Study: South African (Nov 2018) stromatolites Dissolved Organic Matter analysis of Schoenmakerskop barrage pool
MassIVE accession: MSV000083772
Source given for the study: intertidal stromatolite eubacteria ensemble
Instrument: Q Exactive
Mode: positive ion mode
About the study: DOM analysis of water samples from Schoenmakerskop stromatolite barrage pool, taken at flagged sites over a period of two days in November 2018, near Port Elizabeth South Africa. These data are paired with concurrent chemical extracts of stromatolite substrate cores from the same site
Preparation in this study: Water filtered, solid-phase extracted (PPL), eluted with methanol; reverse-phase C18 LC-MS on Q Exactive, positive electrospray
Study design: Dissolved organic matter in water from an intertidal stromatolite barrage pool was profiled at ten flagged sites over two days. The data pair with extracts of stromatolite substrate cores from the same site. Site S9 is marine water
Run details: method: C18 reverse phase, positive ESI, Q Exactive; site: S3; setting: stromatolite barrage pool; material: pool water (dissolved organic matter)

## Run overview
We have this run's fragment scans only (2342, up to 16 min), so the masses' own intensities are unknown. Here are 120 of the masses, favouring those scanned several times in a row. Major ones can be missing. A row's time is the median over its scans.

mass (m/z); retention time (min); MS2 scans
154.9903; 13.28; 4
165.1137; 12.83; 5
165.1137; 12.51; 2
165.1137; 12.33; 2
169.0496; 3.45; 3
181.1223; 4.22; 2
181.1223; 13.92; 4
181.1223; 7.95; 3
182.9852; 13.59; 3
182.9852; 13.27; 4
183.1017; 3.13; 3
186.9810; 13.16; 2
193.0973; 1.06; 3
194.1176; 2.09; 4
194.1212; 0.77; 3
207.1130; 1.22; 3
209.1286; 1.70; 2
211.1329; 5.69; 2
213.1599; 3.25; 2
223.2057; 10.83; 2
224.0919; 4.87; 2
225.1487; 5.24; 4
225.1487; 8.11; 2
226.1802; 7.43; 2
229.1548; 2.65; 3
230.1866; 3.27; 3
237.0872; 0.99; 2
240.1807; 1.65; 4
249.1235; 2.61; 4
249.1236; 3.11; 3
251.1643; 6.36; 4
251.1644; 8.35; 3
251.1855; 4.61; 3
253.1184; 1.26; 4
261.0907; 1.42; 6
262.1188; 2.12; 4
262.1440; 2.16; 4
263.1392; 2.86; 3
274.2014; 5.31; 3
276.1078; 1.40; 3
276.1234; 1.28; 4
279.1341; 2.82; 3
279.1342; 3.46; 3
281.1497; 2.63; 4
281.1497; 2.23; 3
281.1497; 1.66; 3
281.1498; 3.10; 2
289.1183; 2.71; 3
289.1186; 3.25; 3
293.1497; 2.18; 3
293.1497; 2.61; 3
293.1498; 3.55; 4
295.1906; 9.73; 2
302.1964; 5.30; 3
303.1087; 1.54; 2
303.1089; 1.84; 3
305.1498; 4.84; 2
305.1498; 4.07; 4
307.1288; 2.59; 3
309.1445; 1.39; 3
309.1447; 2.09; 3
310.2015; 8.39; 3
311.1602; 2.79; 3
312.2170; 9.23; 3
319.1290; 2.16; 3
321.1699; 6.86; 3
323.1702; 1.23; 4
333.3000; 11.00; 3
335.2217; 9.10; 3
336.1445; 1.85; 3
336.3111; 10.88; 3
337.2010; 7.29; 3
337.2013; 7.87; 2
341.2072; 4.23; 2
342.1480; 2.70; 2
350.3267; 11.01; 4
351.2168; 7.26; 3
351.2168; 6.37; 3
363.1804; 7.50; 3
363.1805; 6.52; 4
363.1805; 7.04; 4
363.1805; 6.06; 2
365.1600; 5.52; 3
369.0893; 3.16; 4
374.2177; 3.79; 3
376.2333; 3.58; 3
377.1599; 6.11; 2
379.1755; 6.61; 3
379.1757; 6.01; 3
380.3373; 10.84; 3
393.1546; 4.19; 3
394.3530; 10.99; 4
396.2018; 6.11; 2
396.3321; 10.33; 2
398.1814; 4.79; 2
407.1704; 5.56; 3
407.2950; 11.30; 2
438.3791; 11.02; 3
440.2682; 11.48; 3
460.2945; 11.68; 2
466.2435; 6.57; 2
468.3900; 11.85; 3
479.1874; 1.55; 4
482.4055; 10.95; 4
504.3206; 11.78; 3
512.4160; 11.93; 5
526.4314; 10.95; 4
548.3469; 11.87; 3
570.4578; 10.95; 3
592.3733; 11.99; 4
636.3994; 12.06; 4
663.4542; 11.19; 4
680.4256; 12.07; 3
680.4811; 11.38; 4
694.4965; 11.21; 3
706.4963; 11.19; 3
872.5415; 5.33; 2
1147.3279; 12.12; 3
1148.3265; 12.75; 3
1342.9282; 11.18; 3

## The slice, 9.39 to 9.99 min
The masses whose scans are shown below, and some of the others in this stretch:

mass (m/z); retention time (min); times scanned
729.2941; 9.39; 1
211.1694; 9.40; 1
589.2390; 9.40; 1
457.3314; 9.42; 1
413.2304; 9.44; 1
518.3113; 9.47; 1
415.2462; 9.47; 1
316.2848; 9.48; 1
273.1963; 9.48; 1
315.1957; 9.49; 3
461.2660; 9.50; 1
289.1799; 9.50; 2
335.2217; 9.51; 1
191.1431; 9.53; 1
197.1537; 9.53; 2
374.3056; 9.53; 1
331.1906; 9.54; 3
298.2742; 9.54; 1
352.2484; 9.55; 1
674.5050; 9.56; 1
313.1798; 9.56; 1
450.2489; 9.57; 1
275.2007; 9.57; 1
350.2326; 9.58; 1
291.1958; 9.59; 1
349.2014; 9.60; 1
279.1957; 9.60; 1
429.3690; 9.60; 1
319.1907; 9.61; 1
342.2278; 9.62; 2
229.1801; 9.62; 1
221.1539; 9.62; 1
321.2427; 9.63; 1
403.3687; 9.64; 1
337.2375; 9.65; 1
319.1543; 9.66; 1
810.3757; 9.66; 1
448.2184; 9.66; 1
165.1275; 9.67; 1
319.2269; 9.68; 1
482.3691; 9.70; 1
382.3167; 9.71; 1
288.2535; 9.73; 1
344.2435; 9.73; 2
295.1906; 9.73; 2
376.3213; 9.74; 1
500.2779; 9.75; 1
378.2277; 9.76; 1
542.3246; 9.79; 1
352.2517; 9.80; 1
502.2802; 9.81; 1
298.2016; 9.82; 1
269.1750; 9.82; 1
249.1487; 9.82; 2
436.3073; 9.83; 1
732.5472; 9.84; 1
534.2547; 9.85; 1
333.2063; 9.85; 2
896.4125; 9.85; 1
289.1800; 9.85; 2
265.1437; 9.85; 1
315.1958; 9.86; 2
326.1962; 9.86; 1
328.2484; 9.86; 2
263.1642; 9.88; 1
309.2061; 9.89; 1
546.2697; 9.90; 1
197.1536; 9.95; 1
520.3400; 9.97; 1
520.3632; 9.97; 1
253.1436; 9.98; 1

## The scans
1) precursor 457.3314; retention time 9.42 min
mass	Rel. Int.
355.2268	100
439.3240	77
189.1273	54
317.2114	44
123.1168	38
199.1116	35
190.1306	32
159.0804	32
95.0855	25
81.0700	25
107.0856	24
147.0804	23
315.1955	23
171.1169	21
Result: Likely formula C29H44O4 ([M+H]+, ion C29H45O4+). Estimated probability 0.74.
Fragment ions: 81.0700 C6H9+; 95.0855 C7H11+; 107.0856 C8H11+; 123.1168 C9H15+; 147.0804 C10H11O+; 159.0804 C11H11O+; 171.1169 C13H15+; 189.1273 C13H17O+; 199.1116 C14H15O+; 315.1955 C20H27O3+; 317.2114 C20H29O3+; 355.2268 C23H31O3+
Chance of each structure for C29H44O4 [M+H]+: 0.16 Callystatin A, CCC(C=CC1CC=CC(=O)O1)=CC(C)CC=CC(C)=CC(C)C(=O)C(C)C(O)C(C)CC; 0.03 CC(C)=CCCC1=C2C(CC3(C)C2CC(O)C2C4(C)CCC(O)C(C)C4CCC23C)OC1=O; 0.81 not listed

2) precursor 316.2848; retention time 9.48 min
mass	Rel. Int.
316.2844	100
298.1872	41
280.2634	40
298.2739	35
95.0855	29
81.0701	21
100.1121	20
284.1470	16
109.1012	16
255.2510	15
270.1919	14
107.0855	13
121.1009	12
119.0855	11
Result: Ion formula C18H38NO3+; adduct and structure open. This scan alone may not settle the call. Estimated probability 0.98.
Fragment ions: 81.0701 C6H9+; 95.0855 C7H11+; 107.0855 C8H11+; 109.1012 C8H13+; 119.0855 C9H11+; 280.2634 C18H34NO+; 298.2739 C18H36NO2+; 316.2844 C18H38NO3+ (precursor)

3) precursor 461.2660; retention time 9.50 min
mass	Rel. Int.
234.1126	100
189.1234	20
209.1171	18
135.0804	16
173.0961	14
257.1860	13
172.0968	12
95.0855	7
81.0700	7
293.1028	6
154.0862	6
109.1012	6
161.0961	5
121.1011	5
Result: Likely formula C25H33NO6 ([M+NH4]+, ion C25H37N2O6+). Estimated probability 0.86.
Fragment ions: 81.0700 C6H9+; 95.0855 C7H11+; 109.1012 C8H13+; 135.0804 C9H11O+; 154.0862 C8H12NO2+; 161.0961 C11H13O+; 172.0968 C8H14NO3+; 173.0961 C12H13O+; 189.1234 C8H17N2O3+; 209.1171 C12H17O3+; 234.1126 C13H16NO3+; 257.1860 C13H25N2O3+; 293.1028 C15H17O6+
Chance of each structure for C25H33NO6 [M+NH4]+: 0.20 CC(C)OCC(O)COc1ccc(C(C)(C)c2ccc(OCC3CNC(=O)O3)cc2)cc1 (in silico); 0.80 not listed

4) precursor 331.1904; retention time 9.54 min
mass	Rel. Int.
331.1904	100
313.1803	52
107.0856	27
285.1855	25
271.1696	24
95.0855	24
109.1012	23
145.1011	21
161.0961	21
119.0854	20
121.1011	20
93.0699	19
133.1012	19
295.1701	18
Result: Ion formula C20H27O4+; adduct and structure open. Estimated probability 1.00.
Fragment ions: 93.0699 C7H9+; 95.0855 C7H11+; 107.0856 C8H11+; 109.1012 C8H13+; 119.0854 C9H11+; 145.1011 C11H13+; 161.0961 C11H13O+; 271.1696 C18H23O2+; 285.1855 C19H25O2+; 295.1701 C20H23O2+; 313.1803 C20H25O3+; 331.1904 C20H27O4+ (precursor)

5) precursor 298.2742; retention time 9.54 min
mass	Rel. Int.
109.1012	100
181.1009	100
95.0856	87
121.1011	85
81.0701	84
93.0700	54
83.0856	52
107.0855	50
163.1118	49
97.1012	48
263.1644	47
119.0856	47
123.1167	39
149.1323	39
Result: Likely the lipid FA 18:2 (C18H32O2, [M+NH4]+). Estimated probability 0.72.
Fragment ions: 81.0701 C6H9+; 83.0856 C6H11+; 93.0700 C7H9+; 95.0856 C7H11+; 97.1012 C7H13+; 107.0855 C8H11+; 109.1012 C8H13+; 119.0856 C9H11+; 123.1167 C9H15+; 149.1323 C11H17+; 163.1118 C11H15O+

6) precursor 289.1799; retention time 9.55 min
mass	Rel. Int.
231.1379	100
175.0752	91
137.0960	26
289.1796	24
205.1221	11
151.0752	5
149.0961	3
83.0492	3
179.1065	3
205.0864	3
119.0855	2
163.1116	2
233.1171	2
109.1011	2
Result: Ion formula C18H25O3+; adduct and structure open. Estimated probability 1.00.
Fragment ions: 137.0960 C9H13O+; 151.0752 C9H11O2+; 175.0752 C11H11O2+; 205.1221 C13H17O2+; 231.1379 C15H19O2+; 289.1796 C18H25O3+ (precursor)

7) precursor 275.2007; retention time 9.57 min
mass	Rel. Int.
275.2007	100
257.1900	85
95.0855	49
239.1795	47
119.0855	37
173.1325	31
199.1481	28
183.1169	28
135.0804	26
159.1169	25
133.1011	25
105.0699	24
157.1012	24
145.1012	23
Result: Ion formula C18H27O2+; adduct and structure open. Estimated probability 1.00.
Fragment ions: 95.0855 C7H11+; 105.0699 C8H9+; 119.0855 C9H11+; 135.0804 C9H11O+; 145.1012 C11H13+; 157.1012 C12H13+; 159.1169 C12H15+; 173.1325 C13H17+; 199.1481 C15H19+; 239.1795 C18H23+; 257.1900 C18H25O+; 275.2007 C18H27O2+ (precursor)

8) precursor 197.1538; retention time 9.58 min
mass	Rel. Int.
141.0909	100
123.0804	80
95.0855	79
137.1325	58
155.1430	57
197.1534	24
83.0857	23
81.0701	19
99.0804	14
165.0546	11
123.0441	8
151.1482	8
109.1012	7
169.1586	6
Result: Ion formula C12H21O2+; adduct and structure open. Estimated probability 1.00.
Fragment ions: 81.0701 C6H9+; 83.0857 C6H11+; 95.0855 C7H11+; 99.0804 C6H11O+; 109.1012 C8H13+; 123.0804 C8H11O+; 137.1325 C10H17+; 141.0909 C8H13O2+; 151.1482 C11H19+; 155.1430 C10H19O+; 169.1586 C11H21O+; 197.1534 C12H21O2+ (precursor)

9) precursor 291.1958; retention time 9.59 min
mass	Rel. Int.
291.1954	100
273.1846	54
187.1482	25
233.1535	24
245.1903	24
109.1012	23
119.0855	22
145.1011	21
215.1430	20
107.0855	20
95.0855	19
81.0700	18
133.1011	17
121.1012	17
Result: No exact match. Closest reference: parthenolide, C=C1C(=O)OC2C1CCC(C)=CCCC1(C)OC21 ([M+H]+ 249.1485), shifted by +42.0470 (+C3H6). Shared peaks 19, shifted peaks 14. Formula C18H26O3, [M+H]+. Treat the relationship as a lead only.
Fragment ions: 81.0700 C6H9+; 95.0855 C7H11+; 107.0855 C8H11+; 109.1012 C8H13+; 119.0855 C9H11+; 145.1011 C11H13+; 187.1482 C14H19+; 215.1430 C15H19O+; 233.1535 C15H21O2+; 245.1903 C17H25O+; 273.1846 C18H25O2+; 291.1954 C18H27O3+ (precursor)

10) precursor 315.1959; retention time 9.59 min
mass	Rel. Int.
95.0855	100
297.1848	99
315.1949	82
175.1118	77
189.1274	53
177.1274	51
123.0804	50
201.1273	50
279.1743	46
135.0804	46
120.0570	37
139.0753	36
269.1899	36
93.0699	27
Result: Ion formula C20H27O3+; adduct and structure open. Estimated probability 1.00.
Fragment ions: 93.0699 C7H9+; 95.0855 C7H11+; 120.0570 C8H8O+•; 123.0804 C8H11O+; 135.0804 C9H11O+; 139.0753 C8H11O2+; 175.1118 C12H15O+; 177.1274 C12H17O+; 189.1274 C13H17O+; 201.1273 C14H17O+; 269.1899 C19H25O+; 279.1743 C20H23O+; 297.1848 C20H25O2+; 315.1949 C20H27O3+ (precursor)

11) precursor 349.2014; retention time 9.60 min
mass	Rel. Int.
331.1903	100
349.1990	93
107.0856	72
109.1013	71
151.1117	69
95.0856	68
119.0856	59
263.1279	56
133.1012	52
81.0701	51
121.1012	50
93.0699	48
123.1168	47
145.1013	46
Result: Tentative composition C20H29O5+. Estimated probability 0.64.
Fragment ions: 81.0701 C6H9+; 93.0699 C7H9+; 95.0856 C7H11+; 107.0856 C8H11+; 109.1013 C8H13+; 119.0856 C9H11+; 123.1168 C9H15+; 145.1013 C11H13+; 151.1117 C10H15O+; 263.1279 C15H19O4+; 331.1903 C20H27O4+; 349.1990 C20H29O5+ (precursor)

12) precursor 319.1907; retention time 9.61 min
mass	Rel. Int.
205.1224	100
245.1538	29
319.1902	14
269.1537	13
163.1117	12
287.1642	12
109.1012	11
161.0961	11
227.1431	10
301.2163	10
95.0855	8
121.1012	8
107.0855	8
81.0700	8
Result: Ion formula C19H27O4+; adduct and structure open. Estimated probability 0.99.
Fragment ions: 81.0700 C6H9+; 95.0855 C7H11+; 107.0855 C8H11+; 109.1012 C8H13+; 161.0961 C11H13O+; 163.1117 C11H15O+; 205.1224 C13H17O2+; 227.1431 C16H19O+; 245.1538 C16H21O2+; 269.1537 C18H21O2+; 287.1642 C18H23O3+; 319.1902 C19H27O4+ (precursor)

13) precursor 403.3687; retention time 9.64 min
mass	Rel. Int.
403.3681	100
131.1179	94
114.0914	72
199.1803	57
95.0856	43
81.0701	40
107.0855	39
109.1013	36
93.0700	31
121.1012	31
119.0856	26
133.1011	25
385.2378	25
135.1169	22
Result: Likely formula C26H46N2O ([M+H]+, ion C26H47N2O+). Estimated probability 0.84.
Fragment ions: 81.0701 C6H9+; 93.0700 C7H9+; 95.0856 C7H11+; 107.0855 C8H11+; 109.1013 C8H13+; 114.0914 C6H12NO+; 119.0856 C9H11+; 131.1179 C6H15N2O+; 135.1169 C10H15+; 199.1803 C11H23N2O+; 403.3681 C26H47N2O+ (precursor)
Chance of each structure for C26H46N2O [M+H]+: 0.08 CC(=O)NCCCCNCC=C(C)CCC=C(C)CCC=C(C)CCC=C(C)C (in silico); 0.05 Cyclovirobuxine D, CNC(C)C1C(O)CC2(C)C3CCC4C(C)(C)C(NC)CCC45CC35CCC12C; 0.03 CCCCCC=CCC=CCC=CCC=CCCCCNCCCCNC(C)=O (in silico); 0.84 not listed

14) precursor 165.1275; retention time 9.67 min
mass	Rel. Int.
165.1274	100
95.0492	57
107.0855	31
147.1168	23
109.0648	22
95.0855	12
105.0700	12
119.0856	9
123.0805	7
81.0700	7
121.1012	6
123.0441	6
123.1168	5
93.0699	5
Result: Ion formula C11H17O+; adduct and structure open. Estimated probability 1.00.
Fragment ions: 81.0700 C6H9+; 93.0699 C7H9+; 95.0492 C6H7O+; 95.0855 C7H11+; 105.0700 C8H9+; 107.0855 C8H11+; 109.0648 C7H9O+; 119.0856 C9H11+; 123.0805 C8H11O+; 123.1168 C9H15+; 147.1168 C11H15+; 165.1274 C11H17O+ (precursor)

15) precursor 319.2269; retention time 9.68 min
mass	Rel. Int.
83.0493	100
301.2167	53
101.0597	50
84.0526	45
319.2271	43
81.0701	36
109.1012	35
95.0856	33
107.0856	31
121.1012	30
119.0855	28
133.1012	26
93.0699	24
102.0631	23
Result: Ion formula C20H31O3+; adduct and structure open. Estimated probability 1.00.
Fragment ions: 81.0701 C6H9+; 83.0493 C5H7O+; 93.0699 C7H9+; 95.0856 C7H11+; 101.0597 C5H9O2+; 107.0856 C8H11+; 109.1012 C8H13+; 119.0855 C9H11+; 301.2167 C20H29O2+; 319.2271 C20H31O3+ (precursor)

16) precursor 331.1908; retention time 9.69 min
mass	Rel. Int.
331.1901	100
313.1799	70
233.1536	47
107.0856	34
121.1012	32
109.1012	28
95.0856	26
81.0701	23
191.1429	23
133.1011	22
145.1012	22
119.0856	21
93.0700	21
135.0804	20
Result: Ion formula C20H27O4+; adduct and structure open. Estimated probability 1.00.
Fragment ions: 81.0701 C6H9+; 93.0700 C7H9+; 95.0856 C7H11+; 107.0856 C8H11+; 109.1012 C8H13+; 119.0856 C9H11+; 135.0804 C9H11O+; 145.1012 C11H13+; 191.1429 C13H19O+; 233.1536 C15H21O2+; 313.1799 C20H25O3+; 331.1901 C20H27O4+ (precursor)

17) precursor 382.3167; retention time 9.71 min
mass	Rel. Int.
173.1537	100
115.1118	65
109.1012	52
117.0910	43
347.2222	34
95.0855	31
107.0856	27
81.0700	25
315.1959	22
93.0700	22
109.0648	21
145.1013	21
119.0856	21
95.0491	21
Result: Likely formula C19H40O6 ([M+NH4]+, ion C19H44NO6+). Estimated probability 0.95. Likely class: Organooxygen compounds.
Fragment ions: 81.0700 C6H9+; 93.0700 C7H9+; 95.0491 C6H7O+; 95.0855 C7H11+; 107.0856 C8H11+; 109.0648 C7H9O+; 109.1012 C8H13+; 115.1118 C7H15O+; 117.0910 C6H13O2+; 119.0856 C9H11+; 145.1013 C11H13+; 173.1537 C10H21O2+
Chance of each structure for C19H40O6 [M+NH4]+: 0.07 5,8,11,14-tetramethyl-4,7,10,13,16-pentaoxaicosan-2-ol, CCCCOCC(C)OCC(C)OCC(C)OCC(C)OCC(C)O; 0.04 CCCCOC(C)COC(C)COC(C)COC(C)COC(C)CO; 0.89 not listed

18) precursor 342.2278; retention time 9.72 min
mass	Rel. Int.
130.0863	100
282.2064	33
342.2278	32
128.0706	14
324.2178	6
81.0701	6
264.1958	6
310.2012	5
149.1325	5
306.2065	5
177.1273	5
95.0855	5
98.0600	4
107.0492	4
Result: Ion formula C18H32NO5+; adduct and structure open. Estimated probability 0.99. Likely class: Carboxylic acids and derivatives.
Fragment ions: 81.0701 C6H9+; 95.0855 C7H11+; 98.0600 C5H8NO+; 128.0706 C6H10NO2+; 130.0863 C6H12NO2+; 149.1325 C11H17+; 177.1273 C12H17O+; 264.1958 C16H26NO2+; 282.2064 C16H28NO3+; 306.2065 C18H28NO3+; 310.2012 C17H28NO4+; 324.2178 C18H30NO4+; 342.2278 C18H32NO5+ (precursor)

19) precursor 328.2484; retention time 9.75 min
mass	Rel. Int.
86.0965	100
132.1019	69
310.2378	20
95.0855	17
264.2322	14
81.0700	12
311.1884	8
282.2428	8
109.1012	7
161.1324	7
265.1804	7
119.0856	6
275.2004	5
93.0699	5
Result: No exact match. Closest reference: 3-hydroxydecanoyl leucine, CCCCCCCC(O)CC(=O)NC(CC(C)C)C(=O)O ([M+H]+ 302.2326), shifted by +26.0157 (+C2H2). 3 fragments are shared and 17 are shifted. That gives C18H33NO4 ([M+H]+). Likely change: C2H2 more (two carbons and a double bond). The formula is firmer than the structure.
Fragment ions: 81.0700 C6H9+; 86.0965 C5H12N+; 93.0699 C7H9+; 95.0855 C7H11+; 109.1012 C8H13+; 119.0856 C9H11+; 132.1019 C6H14NO2+; 161.1324 C12H17+; 264.2322 C17H30NO+; 282.2428 C17H32NO2+; 310.2378 C18H32NO3+

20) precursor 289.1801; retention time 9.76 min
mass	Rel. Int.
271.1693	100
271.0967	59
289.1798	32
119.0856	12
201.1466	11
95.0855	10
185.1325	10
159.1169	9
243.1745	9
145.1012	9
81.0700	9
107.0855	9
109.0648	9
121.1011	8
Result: Ion formula C18H25O3+; adduct and structure open. Estimated probability 1.00.
Fragment ions: 81.0700 C6H9+; 95.0855 C7H11+; 107.0855 C8H11+; 109.0648 C7H9O+; 119.0856 C9H11+; 145.1012 C11H13+; 159.1169 C12H15+; 185.1325 C14H17+; 243.1745 C17H23O+; 271.1693 C18H23O2+; 289.1798 C18H25O3+ (precursor)

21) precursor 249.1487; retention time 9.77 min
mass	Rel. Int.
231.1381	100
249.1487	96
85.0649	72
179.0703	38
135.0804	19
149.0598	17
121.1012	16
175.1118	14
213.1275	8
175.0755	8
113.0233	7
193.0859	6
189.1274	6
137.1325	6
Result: Likely formula C15H20O3 ([M+H]+, ion C15H21O3+). Estimated probability 0.90.
Fragment ions: 85.0649 C5H9O+; 113.0233 C5H5O3+; 135.0804 C9H11O+; 137.1325 C10H17+; 149.0598 C9H9O2+; 175.0755 C11H11O2+; 175.1118 C12H15O+; 179.0703 C10H11O3+; 189.1274 C13H17O+; 193.0859 C11H13O3+; 213.1275 C15H17O+; 231.1381 C15H19O2+; 249.1487 C15H21O3+ (precursor)

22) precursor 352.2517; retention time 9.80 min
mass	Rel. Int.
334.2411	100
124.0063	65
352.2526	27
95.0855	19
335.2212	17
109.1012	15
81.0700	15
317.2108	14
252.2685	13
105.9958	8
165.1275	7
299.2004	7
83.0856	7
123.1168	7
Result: Likely formula C17H37NO4S ([M+H]+, ion C17H38NO4S+). Estimated probability 0.94.
Fragment ions: 81.0700 C6H9+; 83.0856 C6H11+; 95.0855 C7H11+; 105.9958 C2H4NO2S+; 109.1012 C8H13+; 123.1168 C9H15+; 124.0063 C2H6NO3S+; 165.1275 C11H17O+; 252.2685 C17H34N+; 334.2411 C17H36NO3S+; 352.2526 C17H38NO4S+ (precursor)

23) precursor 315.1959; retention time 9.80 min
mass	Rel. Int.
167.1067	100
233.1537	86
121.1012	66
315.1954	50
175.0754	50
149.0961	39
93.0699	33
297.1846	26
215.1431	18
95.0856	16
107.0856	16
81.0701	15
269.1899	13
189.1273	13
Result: Ion formula C20H27O3+; adduct and structure open. Estimated probability 1.00.
Fragment ions: 81.0701 C6H9+; 93.0699 C7H9+; 95.0856 C7H11+; 107.0856 C8H11+; 149.0961 C10H13O+; 167.1067 C10H15O2+; 175.0754 C11H11O2+; 189.1273 C13H17O+; 215.1431 C15H19O+; 233.1537 C15H21O2+; 269.1899 C19H25O+; 297.1846 C20H25O2+; 315.1954 C20H27O3+ (precursor)

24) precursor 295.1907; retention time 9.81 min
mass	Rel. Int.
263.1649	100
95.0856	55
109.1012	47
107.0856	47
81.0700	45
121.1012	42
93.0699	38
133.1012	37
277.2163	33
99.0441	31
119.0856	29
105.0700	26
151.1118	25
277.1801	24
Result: Ion formula C17H27O4+; adduct and structure open. Estimated probability 0.99.
Fragment ions: 81.0700 C6H9+; 93.0699 C7H9+; 95.0856 C7H11+; 99.0441 C5H7O2+; 105.0700 C8H9+; 107.0856 C8H11+; 109.1012 C8H13+; 119.0856 C9H11+; 151.1118 C10H15O+; 263.1649 C16H23O3+; 277.1801 C17H25O3+

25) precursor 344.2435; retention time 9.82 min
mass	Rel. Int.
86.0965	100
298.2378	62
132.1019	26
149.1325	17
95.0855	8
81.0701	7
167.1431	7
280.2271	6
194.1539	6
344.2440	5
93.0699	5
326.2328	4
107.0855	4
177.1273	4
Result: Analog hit: 3-hydroxydecanoyl leucine | CCCCCCCC(O)CC(=O)NC(CC(C)C)C(=O)O | [M+H]+ | delta +42.0106 | +C2H2O. (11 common, 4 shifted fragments) Formula C18H33NO5, [M+H]+. The scaffold is a hypothesis.
Fragment ions: 81.0701 C6H9+; 86.0965 C5H12N+; 93.0699 C7H9+; 95.0855 C7H11+; 107.0855 C8H11+; 132.1019 C6H14NO2+; 177.1273 C12H17O+; 280.2271 C17H30NO2+; 298.2378 C17H32NO3+; 326.2328 C18H32NO4+; 344.2440 C18H34NO5+ (precursor)

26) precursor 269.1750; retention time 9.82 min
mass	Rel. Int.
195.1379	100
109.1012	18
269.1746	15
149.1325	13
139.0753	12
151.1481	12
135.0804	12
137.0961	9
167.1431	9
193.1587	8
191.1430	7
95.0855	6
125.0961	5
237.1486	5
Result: Likely formula C15H24O4 ([M+H]+, ion C15H25O4+). Estimated probability 0.91.
Fragment ions: 95.0855 C7H11+; 109.1012 C8H13+; 125.0961 C8H13O+; 135.0804 C9H11O+; 137.0961 C9H13O+; 139.0753 C8H11O2+; 149.1325 C11H17+; 151.1481 C11H19+; 167.1431 C11H19O+; 191.1430 C13H19O+; 193.1587 C13H21O+; 195.1379 C12H19O2+; 237.1486 C14H21O3+; 269.1746 C15H25O4+ (precursor)

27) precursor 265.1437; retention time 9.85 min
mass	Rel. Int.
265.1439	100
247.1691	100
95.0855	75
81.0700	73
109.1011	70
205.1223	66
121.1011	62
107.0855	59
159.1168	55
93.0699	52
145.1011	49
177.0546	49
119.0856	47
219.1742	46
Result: Ion formula C15H21O4+; adduct and structure open. Estimated probability 1.00.
Fragment ions: 81.0700 C6H9+; 93.0699 C7H9+; 95.0855 C7H11+; 107.0855 C8H11+; 109.1011 C8H13+; 119.0856 C9H11+; 145.1011 C11H13+; 159.1168 C12H15+; 177.0546 C10H9O3+; 205.1223 C13H17O2+; 265.1439 C15H21O4+ (precursor)

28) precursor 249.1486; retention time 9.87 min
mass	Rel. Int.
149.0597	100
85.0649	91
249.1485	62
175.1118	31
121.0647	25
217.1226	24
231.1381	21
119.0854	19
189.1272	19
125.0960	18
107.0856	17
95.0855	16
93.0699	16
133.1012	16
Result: Ion formula C15H21O3+; adduct and structure open. Estimated probability 1.00.
Fragment ions: 85.0649 C5H9O+; 93.0699 C7H9+; 95.0855 C7H11+; 107.0856 C8H11+; 119.0854 C9H11+; 121.0647 C8H9O+; 125.0960 C8H13O+; 149.0597 C9H9O2+; 175.1118 C12H15O+; 189.1272 C13H17O+; 217.1226 C14H17O2+; 231.1381 C15H19O2+; 249.1485 C15H21O3+ (precursor)

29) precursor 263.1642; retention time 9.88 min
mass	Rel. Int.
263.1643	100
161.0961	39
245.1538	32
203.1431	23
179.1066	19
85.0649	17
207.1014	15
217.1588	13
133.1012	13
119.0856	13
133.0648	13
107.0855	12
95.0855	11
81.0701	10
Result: Ion formula C16H23O3+; adduct and structure open. Estimated probability 1.00.
Fragment ions: 81.0701 C6H9+; 85.0649 C5H9O+; 95.0855 C7H11+; 107.0855 C8H11+; 119.0856 C9H11+; 133.0648 C9H9O+; 161.0961 C11H13O+; 179.1066 C11H15O2+; 203.1431 C14H19O+; 207.1014 C12H15O3+; 217.1588 C15H21O+; 245.1538 C16H21O2+; 263.1643 C16H23O3+ (precursor)

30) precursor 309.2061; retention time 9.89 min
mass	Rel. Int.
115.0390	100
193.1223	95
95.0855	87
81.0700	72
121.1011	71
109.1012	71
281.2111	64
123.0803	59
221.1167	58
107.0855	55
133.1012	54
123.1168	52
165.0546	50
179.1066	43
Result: Ion formula C18H29O4+; adduct and structure open. Estimated probability 0.96.
Fragment ions: 81.0700 C6H9+; 95.0855 C7H11+; 107.0855 C8H11+; 109.1012 C8H13+; 115.0390 C5H7O3+; 123.0803 C8H11O+; 123.1168 C9H15+; 165.0546 C9H9O3+; 179.1066 C11H15O2+; 193.1223 C12H17O2+; 221.1167 C13H17O3+; 281.2111 C17H29O3+

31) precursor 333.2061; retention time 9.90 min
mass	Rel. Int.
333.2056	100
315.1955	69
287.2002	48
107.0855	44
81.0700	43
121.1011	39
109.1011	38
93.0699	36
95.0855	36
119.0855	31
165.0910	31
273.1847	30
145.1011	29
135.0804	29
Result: Ion formula C20H29O4+; adduct and structure open. Estimated probability 1.00.
Fragment ions: 81.0700 C6H9+; 93.0699 C7H9+; 95.0855 C7H11+; 107.0855 C8H11+; 109.1011 C8H13+; 119.0855 C9H11+; 135.0804 C9H11O+; 145.1011 C11H13+; 165.0910 C10H13O2+; 273.1847 C18H25O2+; 287.2002 C19H27O2+; 315.1955 C20H27O3+; 333.2056 C20H29O4+ (precursor)

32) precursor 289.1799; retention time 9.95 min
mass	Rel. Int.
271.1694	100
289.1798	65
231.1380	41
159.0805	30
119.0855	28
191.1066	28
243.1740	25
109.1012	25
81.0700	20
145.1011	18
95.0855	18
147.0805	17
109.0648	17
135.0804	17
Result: Level 3: related to the [M+H-2H2O]+ ion of artemisinin, CC1CCC2C(C)C(=O)OC3OC4(C)CCC1C32OO4, with +C3H6 (+42.0470 Da). (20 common, 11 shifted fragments) That gives C18H25O3+. The link is tentative.
Fragment ions: 95.0855 C7H11+; 109.1012 C8H13+; 119.0855 C9H11+; 135.0804 C9H11O+; 145.1011 C11H13+; 147.0805 C10H11O+; 159.0805 C11H11O+; 191.1066 C12H15O2+; 231.1380 C15H19O2+; 243.1740 C17H23O+; 271.1694 C18H23O2+; 289.1798 C18H25O3+ (precursor)

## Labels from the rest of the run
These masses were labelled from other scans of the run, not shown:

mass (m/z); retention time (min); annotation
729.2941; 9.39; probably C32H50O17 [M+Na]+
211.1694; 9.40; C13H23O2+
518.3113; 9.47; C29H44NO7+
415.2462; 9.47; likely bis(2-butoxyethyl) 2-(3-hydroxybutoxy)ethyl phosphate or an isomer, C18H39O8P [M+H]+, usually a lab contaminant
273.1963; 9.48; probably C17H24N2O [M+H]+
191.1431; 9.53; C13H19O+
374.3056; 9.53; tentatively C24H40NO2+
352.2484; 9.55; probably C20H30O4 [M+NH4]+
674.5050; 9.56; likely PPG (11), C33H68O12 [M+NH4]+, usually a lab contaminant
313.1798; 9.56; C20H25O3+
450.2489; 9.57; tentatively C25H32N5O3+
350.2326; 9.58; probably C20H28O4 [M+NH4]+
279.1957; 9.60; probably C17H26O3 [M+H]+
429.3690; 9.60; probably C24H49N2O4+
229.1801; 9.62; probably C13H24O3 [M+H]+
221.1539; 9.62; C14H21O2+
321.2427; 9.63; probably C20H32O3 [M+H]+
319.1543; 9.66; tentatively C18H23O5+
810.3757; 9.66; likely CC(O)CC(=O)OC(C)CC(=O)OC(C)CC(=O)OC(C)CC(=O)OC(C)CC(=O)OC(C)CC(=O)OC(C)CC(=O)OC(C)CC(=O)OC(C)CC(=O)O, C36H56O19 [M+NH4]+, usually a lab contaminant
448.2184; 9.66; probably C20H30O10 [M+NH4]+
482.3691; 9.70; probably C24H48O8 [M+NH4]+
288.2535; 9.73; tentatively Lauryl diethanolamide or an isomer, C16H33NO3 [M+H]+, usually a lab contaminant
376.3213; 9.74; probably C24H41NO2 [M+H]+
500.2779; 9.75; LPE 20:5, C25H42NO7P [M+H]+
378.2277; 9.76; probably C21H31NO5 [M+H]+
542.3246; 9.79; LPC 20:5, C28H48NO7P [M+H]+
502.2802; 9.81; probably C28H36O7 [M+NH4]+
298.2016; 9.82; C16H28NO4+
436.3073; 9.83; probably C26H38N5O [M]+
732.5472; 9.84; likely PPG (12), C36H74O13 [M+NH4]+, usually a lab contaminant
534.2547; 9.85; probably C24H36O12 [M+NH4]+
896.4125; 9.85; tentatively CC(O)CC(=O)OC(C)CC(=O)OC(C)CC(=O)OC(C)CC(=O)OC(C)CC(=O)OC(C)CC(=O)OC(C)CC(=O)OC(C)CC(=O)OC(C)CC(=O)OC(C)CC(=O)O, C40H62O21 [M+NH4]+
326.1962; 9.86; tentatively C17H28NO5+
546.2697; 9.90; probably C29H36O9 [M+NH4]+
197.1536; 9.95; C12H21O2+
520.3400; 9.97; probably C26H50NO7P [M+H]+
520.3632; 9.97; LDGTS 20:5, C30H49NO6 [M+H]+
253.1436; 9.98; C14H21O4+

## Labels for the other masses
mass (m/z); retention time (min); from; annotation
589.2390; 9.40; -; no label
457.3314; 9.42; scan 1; probably C29H44O4 [M+H]+
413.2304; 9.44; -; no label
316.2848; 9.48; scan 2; probably C18H38NO3+
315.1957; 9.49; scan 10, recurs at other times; C20H27O3+ (perhaps background, or a peak's tail)
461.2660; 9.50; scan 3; probably C25H33NO6 [M+NH4]+
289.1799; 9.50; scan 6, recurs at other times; C18H25O3+ (perhaps background, or a peak's tail)
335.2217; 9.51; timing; probably [M+H]+ of the molecule that gives 352.2484 (C20H30O4)
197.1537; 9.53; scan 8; C12H21O2+
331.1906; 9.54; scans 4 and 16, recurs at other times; C20H27O4+ (perhaps background, or a peak's tail)
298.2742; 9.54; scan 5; likely FA 18:2, C18H32O2 [M+NH4]+
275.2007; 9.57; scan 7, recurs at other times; C18H27O2+ (perhaps background, or a peak's tail)
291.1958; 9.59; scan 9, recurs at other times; probably C18H26O3 [M+H]+ (perhaps background, or a peak's tail)
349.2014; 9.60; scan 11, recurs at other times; tentatively C20H29O5+ (perhaps background, or a peak's tail)
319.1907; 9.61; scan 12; C19H27O4+
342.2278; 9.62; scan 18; C18H32NO5+
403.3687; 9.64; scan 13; probably C26H46N2O [M+H]+
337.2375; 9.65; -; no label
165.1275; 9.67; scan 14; C11H17O+
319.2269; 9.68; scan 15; C20H31O3+
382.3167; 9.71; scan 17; probably C19H40O6 [M+NH4]+, in a PEG-type series, so probably a contaminant
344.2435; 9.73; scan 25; probably C18H33NO5 [M+H]+
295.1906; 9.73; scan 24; C17H27O4+
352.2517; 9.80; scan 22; probably C17H37NO4S [M+H]+
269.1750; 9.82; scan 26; probably C15H24O4 [M+H]+
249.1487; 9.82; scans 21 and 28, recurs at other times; probably C15H20O3 [M+H]+ (perhaps background, or a peak's tail)
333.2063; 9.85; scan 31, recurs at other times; C20H29O4+ (perhaps background, or a peak's tail)
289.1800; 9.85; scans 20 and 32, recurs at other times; C18H25O3+ (perhaps background, or a peak's tail)
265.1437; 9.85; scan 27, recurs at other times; C15H21O4+ (perhaps background, or a peak's tail)
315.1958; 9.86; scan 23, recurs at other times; C20H27O3+ (perhaps background, or a peak's tail)
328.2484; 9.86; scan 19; probably C18H33NO4 [M+H]+
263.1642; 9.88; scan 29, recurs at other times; C16H23O3+ (perhaps background, or a peak's tail)
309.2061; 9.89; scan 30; C18H29O4+

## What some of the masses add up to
- At 9.55 min, 2 masses probably come from one molecule, C20H30O4: 352.2484 [M+NH4]+ and 335.2217 [M+H]+.